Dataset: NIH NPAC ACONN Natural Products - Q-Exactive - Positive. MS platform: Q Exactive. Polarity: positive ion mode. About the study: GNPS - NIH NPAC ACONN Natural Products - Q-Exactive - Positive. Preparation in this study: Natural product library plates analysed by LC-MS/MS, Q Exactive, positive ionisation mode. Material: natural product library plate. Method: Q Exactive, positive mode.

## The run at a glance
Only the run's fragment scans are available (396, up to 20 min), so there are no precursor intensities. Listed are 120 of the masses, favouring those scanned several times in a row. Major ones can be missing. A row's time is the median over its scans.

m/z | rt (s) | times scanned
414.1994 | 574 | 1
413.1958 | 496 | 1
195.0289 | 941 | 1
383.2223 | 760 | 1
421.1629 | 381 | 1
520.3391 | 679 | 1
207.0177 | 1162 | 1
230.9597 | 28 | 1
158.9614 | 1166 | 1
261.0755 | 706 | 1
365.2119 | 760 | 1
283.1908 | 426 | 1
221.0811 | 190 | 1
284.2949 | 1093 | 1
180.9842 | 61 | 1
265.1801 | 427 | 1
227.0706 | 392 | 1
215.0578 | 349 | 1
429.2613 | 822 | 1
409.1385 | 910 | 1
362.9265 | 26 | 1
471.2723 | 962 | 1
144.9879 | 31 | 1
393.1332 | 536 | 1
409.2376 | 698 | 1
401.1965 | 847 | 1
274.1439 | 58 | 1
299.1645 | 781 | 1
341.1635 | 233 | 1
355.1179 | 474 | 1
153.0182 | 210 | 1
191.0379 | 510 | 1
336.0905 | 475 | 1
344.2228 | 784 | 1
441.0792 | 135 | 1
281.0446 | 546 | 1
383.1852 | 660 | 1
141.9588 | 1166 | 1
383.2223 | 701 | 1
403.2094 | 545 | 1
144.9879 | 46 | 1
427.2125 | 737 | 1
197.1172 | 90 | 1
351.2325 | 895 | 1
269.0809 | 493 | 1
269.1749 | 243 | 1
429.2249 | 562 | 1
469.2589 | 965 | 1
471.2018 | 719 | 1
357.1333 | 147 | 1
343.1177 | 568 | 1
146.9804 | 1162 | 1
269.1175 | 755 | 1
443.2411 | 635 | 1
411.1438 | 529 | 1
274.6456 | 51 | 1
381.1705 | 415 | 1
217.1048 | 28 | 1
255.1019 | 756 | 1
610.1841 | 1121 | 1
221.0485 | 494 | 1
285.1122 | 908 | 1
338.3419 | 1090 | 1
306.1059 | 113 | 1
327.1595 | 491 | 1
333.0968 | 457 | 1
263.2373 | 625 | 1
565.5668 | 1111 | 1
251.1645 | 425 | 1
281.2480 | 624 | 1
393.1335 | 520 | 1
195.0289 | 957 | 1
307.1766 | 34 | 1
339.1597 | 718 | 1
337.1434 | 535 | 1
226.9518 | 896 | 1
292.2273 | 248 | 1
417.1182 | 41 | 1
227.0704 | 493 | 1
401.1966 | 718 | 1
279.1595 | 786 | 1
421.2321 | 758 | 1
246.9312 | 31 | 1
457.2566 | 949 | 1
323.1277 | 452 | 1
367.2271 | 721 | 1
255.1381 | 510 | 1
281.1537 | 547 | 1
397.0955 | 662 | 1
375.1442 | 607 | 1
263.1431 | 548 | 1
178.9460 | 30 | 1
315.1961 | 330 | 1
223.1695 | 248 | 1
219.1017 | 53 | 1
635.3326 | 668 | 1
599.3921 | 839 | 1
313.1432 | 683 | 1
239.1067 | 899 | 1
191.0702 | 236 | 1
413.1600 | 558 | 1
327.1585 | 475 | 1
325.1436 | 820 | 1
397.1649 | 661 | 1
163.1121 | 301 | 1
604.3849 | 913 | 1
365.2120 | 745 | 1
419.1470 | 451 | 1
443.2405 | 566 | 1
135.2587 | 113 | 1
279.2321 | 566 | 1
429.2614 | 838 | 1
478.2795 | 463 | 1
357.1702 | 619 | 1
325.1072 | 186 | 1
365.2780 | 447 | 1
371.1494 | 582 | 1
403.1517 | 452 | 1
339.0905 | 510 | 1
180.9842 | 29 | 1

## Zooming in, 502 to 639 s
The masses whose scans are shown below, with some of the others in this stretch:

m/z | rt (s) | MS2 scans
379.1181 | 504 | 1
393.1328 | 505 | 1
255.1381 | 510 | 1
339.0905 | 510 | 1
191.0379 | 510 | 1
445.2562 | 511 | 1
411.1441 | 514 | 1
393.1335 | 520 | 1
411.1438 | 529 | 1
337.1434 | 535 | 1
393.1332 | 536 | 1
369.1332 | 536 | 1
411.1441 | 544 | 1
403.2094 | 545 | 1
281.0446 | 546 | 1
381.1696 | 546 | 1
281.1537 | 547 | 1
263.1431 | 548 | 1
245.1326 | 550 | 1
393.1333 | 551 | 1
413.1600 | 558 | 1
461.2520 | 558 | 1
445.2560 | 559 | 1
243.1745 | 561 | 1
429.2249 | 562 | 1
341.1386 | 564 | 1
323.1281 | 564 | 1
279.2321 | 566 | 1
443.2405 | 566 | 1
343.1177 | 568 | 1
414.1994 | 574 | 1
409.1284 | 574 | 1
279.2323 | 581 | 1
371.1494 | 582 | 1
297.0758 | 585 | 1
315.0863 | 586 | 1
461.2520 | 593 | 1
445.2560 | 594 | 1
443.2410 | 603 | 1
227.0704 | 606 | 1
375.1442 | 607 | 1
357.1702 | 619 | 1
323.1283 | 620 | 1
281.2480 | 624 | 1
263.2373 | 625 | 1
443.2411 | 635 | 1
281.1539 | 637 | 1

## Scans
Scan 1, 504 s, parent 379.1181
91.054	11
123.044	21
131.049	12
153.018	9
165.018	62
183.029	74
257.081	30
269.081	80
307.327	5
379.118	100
[M+H]+ of C22H18O6. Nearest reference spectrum 6-[(2,3-dihydroxyphenyl)methyl]-5,7-dihydroxy-2-phenyl-2,3-dihydrochromen-4-one, c1ccccc1C1CC(=O)c2c(cc(O)c(Cc3cccc(O)c3O)c2O)O1; the fit is partial, so an isomer is as likely.
Peak assignments: 123.044 C7H7O2+ | 131.049 C9H7O+ | 153.018 C7H5O4+ | 165.018 C8H5O4+ | 183.029 C8H7O5+ | 257.081 C15H13O4+ | 269.081 C16H13O4+ | 379.118 C22H19O6+ (precursor)

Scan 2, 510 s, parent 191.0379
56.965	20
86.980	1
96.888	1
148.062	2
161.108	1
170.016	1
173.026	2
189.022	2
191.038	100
Probably not a sample metabolite as such: calcium adduct ion, CaC9H11O2+.

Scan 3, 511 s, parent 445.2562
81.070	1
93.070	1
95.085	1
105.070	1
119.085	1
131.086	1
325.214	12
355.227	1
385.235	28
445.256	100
Ion C24H38NaO6+, likely [M+Na]+ of C24H38O6; structure open.
Peak assignments: 95.085 C7H11+ | 105.070 C8H9+ | 131.086 C10H11+ | 325.214 C20H30NaO2+ | 385.235 C22H34NaO4+ | 445.256 C24H38NaO6+ (precursor)

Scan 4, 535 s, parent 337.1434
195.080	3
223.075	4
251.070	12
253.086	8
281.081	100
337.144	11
Ion formula C21H21O4+; adduct and structure open.
Structure candidates for C21H20O4 [M+H]+, most likely first: 11% COc1ccc(-c2cc(=O)oc3cc4c(cc23)CCC(C)(C)O4)cc1 | 89% other
Peak assignments: 223.075 C15H11O2+ | 251.070 C16H11O3+ | 253.086 C16H13O3+ | 281.081 C17H13O4+ | 337.144 C21H21O4+ (precursor)

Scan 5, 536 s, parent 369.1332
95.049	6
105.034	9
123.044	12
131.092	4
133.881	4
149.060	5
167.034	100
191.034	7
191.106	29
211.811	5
Tentative composition C21H21O6+.
Peak assignments: 95.049 C6H7O+ | 105.034 C7H5O+ | 123.044 C7H7O2+ | 149.060 C9H9O2+ | 167.034 C8H7O4+ | 191.034 C10H7O4+ | 191.106 C12H15O2+

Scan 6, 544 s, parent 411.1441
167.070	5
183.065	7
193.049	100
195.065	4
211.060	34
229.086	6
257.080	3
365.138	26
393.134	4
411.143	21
[M+H]+ of C23H22O7; best candidate, uncertain: Tephrosin, COc1cc2c(cc1OC)C1(O)C(=O)c3ccc4c(c3OC1CO2)C=CC(C)(C)O4.
Structure candidates for C23H22O7 [M+H]+, most likely first: 55% Tephrosin, COc1cc2c(cc1OC)C1(O)C(=O)c3ccc4c(c3OC1CO2)C=CC(C)(C)O4 | 19% [IIN-based: Match], C=C(C)C1Cc2c(ccc3c2OC2COc4cc(OC)c(OC)cc4C2(O)C3=O)O1 | 10% COc1cc2c(cc1OC)C1(O)C(=O)c3ccc4c(c3OC1CO2)C(C)(C)C=CO4 | 9% Sarcolobine, COc1cc2c(cc1OC)C1(O)C(=O)c3ccc4c(c3OC1CO2)C1C(O4)C1(C)C | 7% other
Peak assignments: 167.070 C9H11O3+ | 183.065 C9H11O4+ | 193.049 C10H9O4+ | 211.060 C10H11O5+ | 229.086 C14H13O3+ | 365.138 C22H21O5+ | 393.134 C23H21O6+ | 411.143 C23H23O7+ (precursor)

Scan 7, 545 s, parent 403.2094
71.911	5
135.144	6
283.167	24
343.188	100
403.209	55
Ion formula C21H32NaO6+; adduct and structure open.
Peak assignments: 283.167 C17H24NaO2+ | 343.188 C19H28NaO4+ | 403.209 C21H32NaO6+ (precursor)

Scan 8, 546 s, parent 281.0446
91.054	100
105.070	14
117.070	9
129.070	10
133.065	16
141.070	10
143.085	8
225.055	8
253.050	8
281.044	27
Tentative formulas, best first: C16H9O5+, score 0.69. If right, neutral C16H8O5, [M+H]+. Assuming C16H9O5+: assigned product ions: 253.050 C15H9O4+, 225.055 C14H9O3+.

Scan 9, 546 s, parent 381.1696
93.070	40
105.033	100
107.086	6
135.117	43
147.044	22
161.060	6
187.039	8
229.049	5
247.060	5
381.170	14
Ion formula C23H25O5+; adduct and structure open. Class: Benzene and substituted derivatives.
Peak assignments: 93.070 C7H9+ | 105.033 C7H5O+ | 107.086 C8H11+ | 135.117 C10H15+ | 147.044 C9H7O2+ | 161.060 C10H9O2+ | 187.039 C11H7O3+ | 229.049 C13H9O4+ | 247.060 C13H11O5+ | 381.170 C23H25O5+ (precursor)

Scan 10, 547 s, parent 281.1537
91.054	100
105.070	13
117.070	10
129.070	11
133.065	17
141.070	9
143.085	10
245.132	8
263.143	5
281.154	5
Ion C19H21O2+, likely [M+H]+ of C19H20O2; structure open.
Peak assignments: 91.054 C7H7+ | 105.070 C8H9+ | 117.070 C9H9+ | 129.070 C10H9+ | 133.065 C9H9O+ | 141.070 C11H9+ | 143.085 C11H11+ | 245.132 C19H17+ | 263.143 C19H19O+ | 281.154 C19H21O2+ (precursor)

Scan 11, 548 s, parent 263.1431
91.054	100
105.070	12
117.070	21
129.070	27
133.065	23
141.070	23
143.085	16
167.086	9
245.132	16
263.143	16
Elutes with scan 10, and the two masses fit one molecule, C19H20O2, as [M+H]+ there and [M+H-H2O]+ here. The ion is then C19H19O+.
Structure candidates for C19H18O [M+H]+, most likely first: 15% O=C(C=CCCc1ccccc1)C=Cc1ccccc1 (in silico) | 85% other
Peak assignments: 91.054 C7H7+ | 105.070 C8H9+ | 117.070 C9H9+ | 129.070 C10H9+ | 133.065 C9H9O+ | 141.070 C11H9+ | 143.085 C11H11+ | 167.086 C13H11+ | 245.132 C19H17+ | 263.143 C19H19O+ (precursor)

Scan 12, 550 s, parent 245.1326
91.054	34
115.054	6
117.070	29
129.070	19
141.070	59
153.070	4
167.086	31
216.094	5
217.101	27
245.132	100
Comes out with scan 10, and together they fit one molecule, C19H20O2, as [M+H]+ there and [M+H-2H2O]+ here. So this ion is probably C19H17+.
Peak assignments: 91.054 C7H7+ | 115.054 C9H7+ | 117.070 C9H9+ | 129.070 C10H9+ | 141.070 C11H9+ | 153.070 C12H9+ | 167.086 C13H11+ | 217.101 C17H13+ | 245.132 C19H17+ (precursor)

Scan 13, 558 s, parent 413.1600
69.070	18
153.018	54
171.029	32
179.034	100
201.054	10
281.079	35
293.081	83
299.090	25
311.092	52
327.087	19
Tentative composition C23H25O7+.
Peak assignments: 69.070 C5H9+ | 153.018 C7H5O4+ | 171.029 C7H7O5+ | 179.034 C9H7O4+ | 201.054 C12H9O3+ | 293.081 C18H13O4+ | 299.090 C17H15O5+ | 311.092 C18H15O5+ | 327.087 C18H15O6+

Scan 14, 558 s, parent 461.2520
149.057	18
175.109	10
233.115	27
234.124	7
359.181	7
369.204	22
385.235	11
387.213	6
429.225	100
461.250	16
Tentative formulas, best first: C24H38NaO7+, score 0.27. Precursor loses CH4O to 429.225.

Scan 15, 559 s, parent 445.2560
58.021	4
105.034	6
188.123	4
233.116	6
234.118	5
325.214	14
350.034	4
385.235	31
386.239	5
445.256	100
Ion formula C24H38NaO6+; adduct and structure open.
Structure candidates for C24H38O6 [M+Na]+, most likely first: 11% CC(=O)OCC=C1CCC(OC(C)=O)C(C)(CCCC(C)C(=O)CC=C(C)C)OC1 | 4% hirsutalin O, C=C1CC2OC(C3C(C(C)C)CCC(C)(OC(C)=O)C23)C(C)(O)CCC1OC(C)=O | 85% other
Peak assignments: 105.034 C7H5O+ | 233.116 C12H18NaO3+ | 325.214 C20H30NaO2+ | 385.235 C22H34NaO4+ | 445.256 C24H38NaO6+ (precursor)

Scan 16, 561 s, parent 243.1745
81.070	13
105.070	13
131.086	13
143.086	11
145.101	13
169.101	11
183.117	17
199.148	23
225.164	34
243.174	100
Ion formula C17H23O+; adduct and structure open.
Peak assignments: 81.070 C6H9+ | 105.070 C8H9+ | 131.086 C10H11+ | 143.086 C11H11+ | 145.101 C11H13+ | 169.101 C13H13+ | 183.117 C14H15+ | 199.148 C15H19+ | 225.164 C17H21+ | 243.174 C17H23O+ (precursor)

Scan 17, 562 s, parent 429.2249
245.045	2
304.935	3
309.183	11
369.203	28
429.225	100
Ion formula C23H34NaO6+; adduct and structure open.
Peak assignments: 309.183 C19H26NaO2+ | 369.203 C21H30NaO4+ | 429.225 C23H34NaO6+ (precursor)

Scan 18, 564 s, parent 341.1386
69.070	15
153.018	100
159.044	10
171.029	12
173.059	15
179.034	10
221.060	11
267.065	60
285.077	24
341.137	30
Tentative: 5,7-dihydroxy-2-[4-hydroxy-3-(3-methylbut-2-enyl)phenyl]-2,3-dihydrochromen-4-one (C20H20O5, [M+H]+), CC(C)=CCc1cc(C2CC(=O)c3c(O)cc(O)cc3O2)ccc1O, or a close isomer.
Peak assignments: 153.018 C7H5O4+ | 159.044 C10H7O2+ | 173.059 C11H9O2+ | 179.034 C9H7O4+ | 221.060 C15H9O2+ | 267.065 C16H11O4+ | 285.077 C16H13O5+ | 341.137 C20H21O5+ (precursor)

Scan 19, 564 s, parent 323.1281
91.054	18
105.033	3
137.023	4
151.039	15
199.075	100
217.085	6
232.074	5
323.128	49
Ion C20H19O4+, likely [M+H]+ of C20H18O4; structure open.
Peak assignments: 91.054 C7H7+ | 151.039 C8H7O3+ | 199.075 C13H11O2+ | 217.085 C13H13O3+ | 323.128 C20H19O4+ (precursor)

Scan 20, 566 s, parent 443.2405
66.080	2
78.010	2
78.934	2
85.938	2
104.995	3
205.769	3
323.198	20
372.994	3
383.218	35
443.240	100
Ion formula C24H36NaO6+; adduct and structure open.
Structure candidates for C24H36O6 [M+Na]+, most likely first: 9% CC(=O)OC1CC2CC3(CC(O)C4C(C)(C)C(OC(C)=O)CCC4(C)C13)C(=O)C2C | 6% C=C1CC2OC(C3C(C(C)C)CCC(C)(OC(C)=O)C23)C(C)(OC(C)=O)CCC1=O | 85% other
Peak assignments: 104.995 C4H2NaO2+ | 323.198 C20H28NaO2+ | 383.218 C22H32NaO4+ | 443.240 C24H36NaO6+ (precursor)

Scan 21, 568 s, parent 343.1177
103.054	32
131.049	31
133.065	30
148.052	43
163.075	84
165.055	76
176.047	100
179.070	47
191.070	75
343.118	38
Ion formula C19H19O6+; adduct and structure open.
Peak assignments: 103.054 C8H7+ | 131.049 C9H7O+ | 133.065 C9H9O+ | 148.052 C9H8O2+• | 163.075 C10H11O2+ | 165.055 C9H9O3+ | 176.047 C10H8O3+• | 179.070 C10H11O3+ | 191.070 C11H11O3+ | 343.118 C19H19O6+ (precursor)

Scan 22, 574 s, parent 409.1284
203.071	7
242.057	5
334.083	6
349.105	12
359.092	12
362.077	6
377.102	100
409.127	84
Ion formula C23H21O7+; adduct and structure open.
Peak assignments: 203.071 C12H11O3+ | 359.092 C22H15O5+ | 377.102 C22H17O6+ | 409.127 C23H21O7+ (precursor)

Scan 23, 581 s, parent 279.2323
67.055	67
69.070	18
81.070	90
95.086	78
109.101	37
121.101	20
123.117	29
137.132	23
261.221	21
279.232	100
Ion formula C18H31O2+; adduct and structure open.
Peak assignments: 67.055 C5H7+ | 69.070 C5H9+ | 81.070 C6H9+ | 95.086 C7H11+ | 109.101 C8H13+ | 121.101 C9H13+ | 123.117 C9H15+ | 137.132 C10H17+ | 261.221 C18H29O+ | 279.232 C18H31O2+ (precursor)

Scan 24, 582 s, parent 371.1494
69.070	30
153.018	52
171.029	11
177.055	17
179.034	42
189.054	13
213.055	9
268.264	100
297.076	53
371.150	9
Ion formula C21H23O6+; adduct and structure open.
Peak assignments: 69.070 C5H9+ | 153.018 C7H5O4+ | 171.029 C7H7O5+ | 177.055 C10H9O3+ | 179.034 C9H7O4+ | 189.054 C11H9O3+ | 213.055 C13H9O3+ | 297.076 C17H13O5+ | 371.150 C21H23O6+ (precursor)

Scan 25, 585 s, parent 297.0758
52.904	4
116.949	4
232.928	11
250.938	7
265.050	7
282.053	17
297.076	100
Tentative composition C17H13O5+.

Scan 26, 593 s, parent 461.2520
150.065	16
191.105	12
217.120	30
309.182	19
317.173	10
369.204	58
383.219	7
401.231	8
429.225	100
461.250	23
Tentative composition C24H38NaO7+.
Peak assignments: 191.105 C10H16NaO2+ | 217.120 C12H18NaO2+ | 309.182 C19H26NaO2+ | 317.173 C17H26NaO4+ | 369.204 C21H30NaO4+ | 383.219 C22H32NaO4+ | 401.231 C22H34NaO5+ | 429.225 C23H34NaO6+ | 461.250 C24H38NaO7+ (precursor)

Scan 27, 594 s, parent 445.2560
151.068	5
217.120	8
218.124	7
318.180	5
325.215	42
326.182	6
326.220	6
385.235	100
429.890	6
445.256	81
Tentative composition C24H38NaO6+.
Structure candidates for C24H38O6 [M+Na]+, most likely first: 16% C=C1CC2OC(C3C(C(C)C)CCC(C)(OC(C)=O)C23)C(C)(OC(C)=O)CCC1O | 84% other
Peak assignments: 217.120 C12H18NaO2+ | 325.215 C20H30NaO2+ | 385.235 C22H34NaO4+ | 445.256 C24H38NaO6+ (precursor)

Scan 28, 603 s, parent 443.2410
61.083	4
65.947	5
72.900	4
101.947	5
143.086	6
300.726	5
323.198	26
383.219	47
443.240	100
Ion formula C24H36NaO6+; adduct and structure open.
Structure candidates for C24H36O6 [M+Na]+, most likely first: 9% CC(=O)OC1CC2CC3(CC(O)C4C(C)(C)C(OC(C)=O)CCC4(C)C13)C(=O)C2C | 4% CC(=O)OC1(C)CCC(=O)C(C)=CC2OC1C1C(C(C)C)CCC(C)(OC(C)=O)C21 | 87% other
Peak assignments: 143.086 C11H11+ | 323.198 C20H28NaO2+ | 383.219 C22H32NaO4+ | 443.240 C24H36NaO6+ (precursor)

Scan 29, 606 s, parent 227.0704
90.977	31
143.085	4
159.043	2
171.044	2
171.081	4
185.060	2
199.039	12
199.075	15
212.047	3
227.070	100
Ion formula C14H11O3+; adduct and structure open.
Structure candidates, most likely first: 4% 8-(2-hydroxypropan-2-yl)furo[2,3-h]chromen-2-one, CC(C)(O)c1cc2c(ccc3ccc(=O)oc32)o1 as [M+H-H2O]+ | 4% 9-prop-2-enylfuro[3,2-g]chromen-7-one, C=CCc1c2occc2cc2ccc(=O)oc12 as [M+H]+ | 3% Oroselone, C=C(C)c1cc2c(ccc3ccc(=O)oc32)o1 as [M+H]+ | 89% other
Peak assignments: 143.085 C11H11+ | 159.043 C10H7O2+ | 171.044 C11H7O2+ | 171.081 C12H11O+ | 185.060 C12H9O2+ | 199.039 C12H7O3+ | 199.075 C13H11O2+ | 227.070 C14H11O3+ (precursor)

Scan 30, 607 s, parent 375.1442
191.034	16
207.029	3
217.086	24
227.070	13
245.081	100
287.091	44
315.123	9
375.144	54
Ion C20H23O7+, likely [M+H]+ of C20H22O7; structure open. Class: Coumarins and derivatives.
Structure candidates for C20H22O7 [M+H]+, most likely first: 23% CC(=O)OC(C)(C)C1Oc2cc3oc(=O)ccc3cc2C1OC(=O)C(C)C | 10% CC(=O)OC1c2cc3ccc(=O)oc3cc2OC1C(C)(C)OC(=O)C(C)C (in silico) | 4% CC(=O)OC(C)(C)C1Oc2ccc3ccc(=O)oc3c2C1OC(=O)C(C)C | 63% other
Peak assignments: 191.034 C10H7O4+ | 217.086 C13H13O3+ | 227.070 C14H11O3+ | 245.081 C14H13O4+ | 287.091 C16H15O5+ | 315.123 C18H19O5+ | 375.144 C20H23O7+ (precursor)

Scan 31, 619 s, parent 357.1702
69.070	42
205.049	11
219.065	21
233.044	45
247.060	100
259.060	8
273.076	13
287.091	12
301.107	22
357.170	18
Ion C21H25O5+, likely [M+H]+ of C21H24O5; structure open. Class: Prenol lipids.
Structure candidates for C21H24O5 [M+H]+, most likely first: 23% CC(C)=CCCC(C)=CCC1=C(O)c2cc(O)c(C)c(O)c2C(=O)C1=O | 7% C=CC(C)(CCC=C(C)C)c1c(O)cc2c(c1O)C(=O)C(C)=C(O)C2=O (in silico) | 70% other
Peak assignments: 69.070 C5H9+ | 205.049 C11H9O4+ | 219.065 C12H11O4+ | 233.044 C12H9O5+ | 247.060 C13H11O5+ | 259.060 C14H11O5+ | 273.076 C15H13O5+ | 287.091 C16H15O5+ | 301.107 C17H17O5+ | 357.170 C21H25O5+ (precursor)

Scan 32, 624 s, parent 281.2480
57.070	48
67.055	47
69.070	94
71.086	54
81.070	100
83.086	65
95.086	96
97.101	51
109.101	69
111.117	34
Ion formula C18H33O2+; adduct and structure open. Class: Fatty Acyls.
Peak assignments: 57.070 C4H9+ | 67.055 C5H7+ | 69.070 C5H9+ | 71.086 C5H11+ | 81.070 C6H9+ | 83.086 C6H11+ | 95.086 C7H11+ | 97.101 C7H13+ | 109.101 C8H13+ | 111.117 C8H15+

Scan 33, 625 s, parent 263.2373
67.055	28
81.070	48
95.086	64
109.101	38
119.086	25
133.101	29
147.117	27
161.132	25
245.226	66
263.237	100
Ion formula C18H31O+; adduct and structure open. Class: Fatty Acyls.
Peak assignments: 67.055 C5H7+ | 81.070 C6H9+ | 95.086 C7H11+ | 109.101 C8H13+ | 119.086 C9H11+ | 133.101 C10H13+ | 147.117 C11H15+ | 161.132 C12H17+ | 245.226 C18H29+ | 263.237 C18H31O+ (precursor)

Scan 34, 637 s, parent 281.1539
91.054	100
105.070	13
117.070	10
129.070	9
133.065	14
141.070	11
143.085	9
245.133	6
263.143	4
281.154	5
Ion C19H21O2+, likely [M+H]+ of C19H20O2; structure open.
Peak assignments: 91.054 C7H7+ | 105.070 C8H9+ | 117.070 C9H9+ | 129.070 C10H9+ | 133.065 C9H9O+ | 141.070 C11H9+ | 143.085 C11H11+ | 245.133 C19H17+ | 263.143 C19H19O+ | 281.154 C19H21O2+ (precursor)

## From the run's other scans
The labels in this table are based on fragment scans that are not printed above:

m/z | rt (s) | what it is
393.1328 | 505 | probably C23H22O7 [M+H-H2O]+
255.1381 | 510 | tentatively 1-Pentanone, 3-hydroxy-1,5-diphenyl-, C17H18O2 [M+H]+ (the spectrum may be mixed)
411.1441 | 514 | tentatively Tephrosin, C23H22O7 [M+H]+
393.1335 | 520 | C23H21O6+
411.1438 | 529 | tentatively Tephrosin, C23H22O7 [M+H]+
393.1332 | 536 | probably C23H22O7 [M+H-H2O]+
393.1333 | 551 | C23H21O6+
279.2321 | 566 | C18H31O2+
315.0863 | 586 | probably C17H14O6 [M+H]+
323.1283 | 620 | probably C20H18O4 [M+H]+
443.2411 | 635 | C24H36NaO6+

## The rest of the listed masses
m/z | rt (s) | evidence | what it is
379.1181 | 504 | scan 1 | tentatively 6-[(2,3-dihydroxyphenyl)methyl]-5,7-dihydroxy-2-phenyl-2,3-dihydrochromen-4-one or an isomer, C22H18O6 [M+H]+
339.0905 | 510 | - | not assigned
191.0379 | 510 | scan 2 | probably a calcium adduct ion
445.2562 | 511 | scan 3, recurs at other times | probably C24H38O6 [M+Na]+ (perhaps background, or a peak's tail)
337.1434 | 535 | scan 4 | C21H21O4+
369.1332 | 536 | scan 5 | tentatively C21H21O6+
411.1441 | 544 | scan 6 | tentatively Tephrosin, C23H22O7 [M+H]+
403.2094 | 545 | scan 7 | C21H32NaO6+
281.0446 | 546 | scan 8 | not assigned
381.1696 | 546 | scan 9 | C23H25O5+
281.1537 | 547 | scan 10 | probably C19H20O2 [M+H]+
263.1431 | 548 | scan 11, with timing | probably [M+H-H2O]+ of the molecule that gives 281.1537 (C19H20O2)
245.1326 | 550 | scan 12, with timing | probably [M+H-2H2O]+ of the molecule that gives 281.1537 (C19H20O2)
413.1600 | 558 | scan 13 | tentatively C23H25O7+
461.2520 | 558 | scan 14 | not assigned
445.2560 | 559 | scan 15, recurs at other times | C24H38NaO6+ (perhaps background, or a peak's tail)
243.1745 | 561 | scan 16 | C17H23O+
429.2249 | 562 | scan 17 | C23H34NaO6+
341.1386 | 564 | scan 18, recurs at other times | tentatively 5,7-dihydroxy-2-[4-hydroxy-3-(3-methylbut-2-enyl)phenyl]-2,3-dihydrochromen-4-one or an isomer, C20H20O5 [M+H]+ (perhaps background, or a peak's tail)
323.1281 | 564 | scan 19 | probably C20H18O4 [M+H]+
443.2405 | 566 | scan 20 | C24H36NaO6+
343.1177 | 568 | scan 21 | C19H19O6+
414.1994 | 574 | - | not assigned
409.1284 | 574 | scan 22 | C23H21O7+
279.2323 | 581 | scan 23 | C18H31O2+
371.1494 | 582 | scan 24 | C21H23O6+
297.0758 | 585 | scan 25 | tentatively C17H13O5+
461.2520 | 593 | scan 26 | tentatively C24H38NaO7+
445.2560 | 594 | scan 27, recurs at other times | tentatively C24H38NaO6+ (perhaps background, or a peak's tail)
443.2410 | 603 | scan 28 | C24H36NaO6+
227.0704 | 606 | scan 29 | C14H11O3+
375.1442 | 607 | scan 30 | probably C20H22O7 [M+H]+
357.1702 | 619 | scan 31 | probably C21H24O5 [M+H]+
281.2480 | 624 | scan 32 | C18H33O2+
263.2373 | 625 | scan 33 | C18H31O+
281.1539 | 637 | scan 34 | probably C19H20O2 [M+H]+

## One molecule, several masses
- At 547 s, 3 masses probably come from one molecule, C19H20O2: 281.1537 [M+H]+, 263.1431 [M+H-H2O]+ and 245.1326 [M+H-2H2O]+.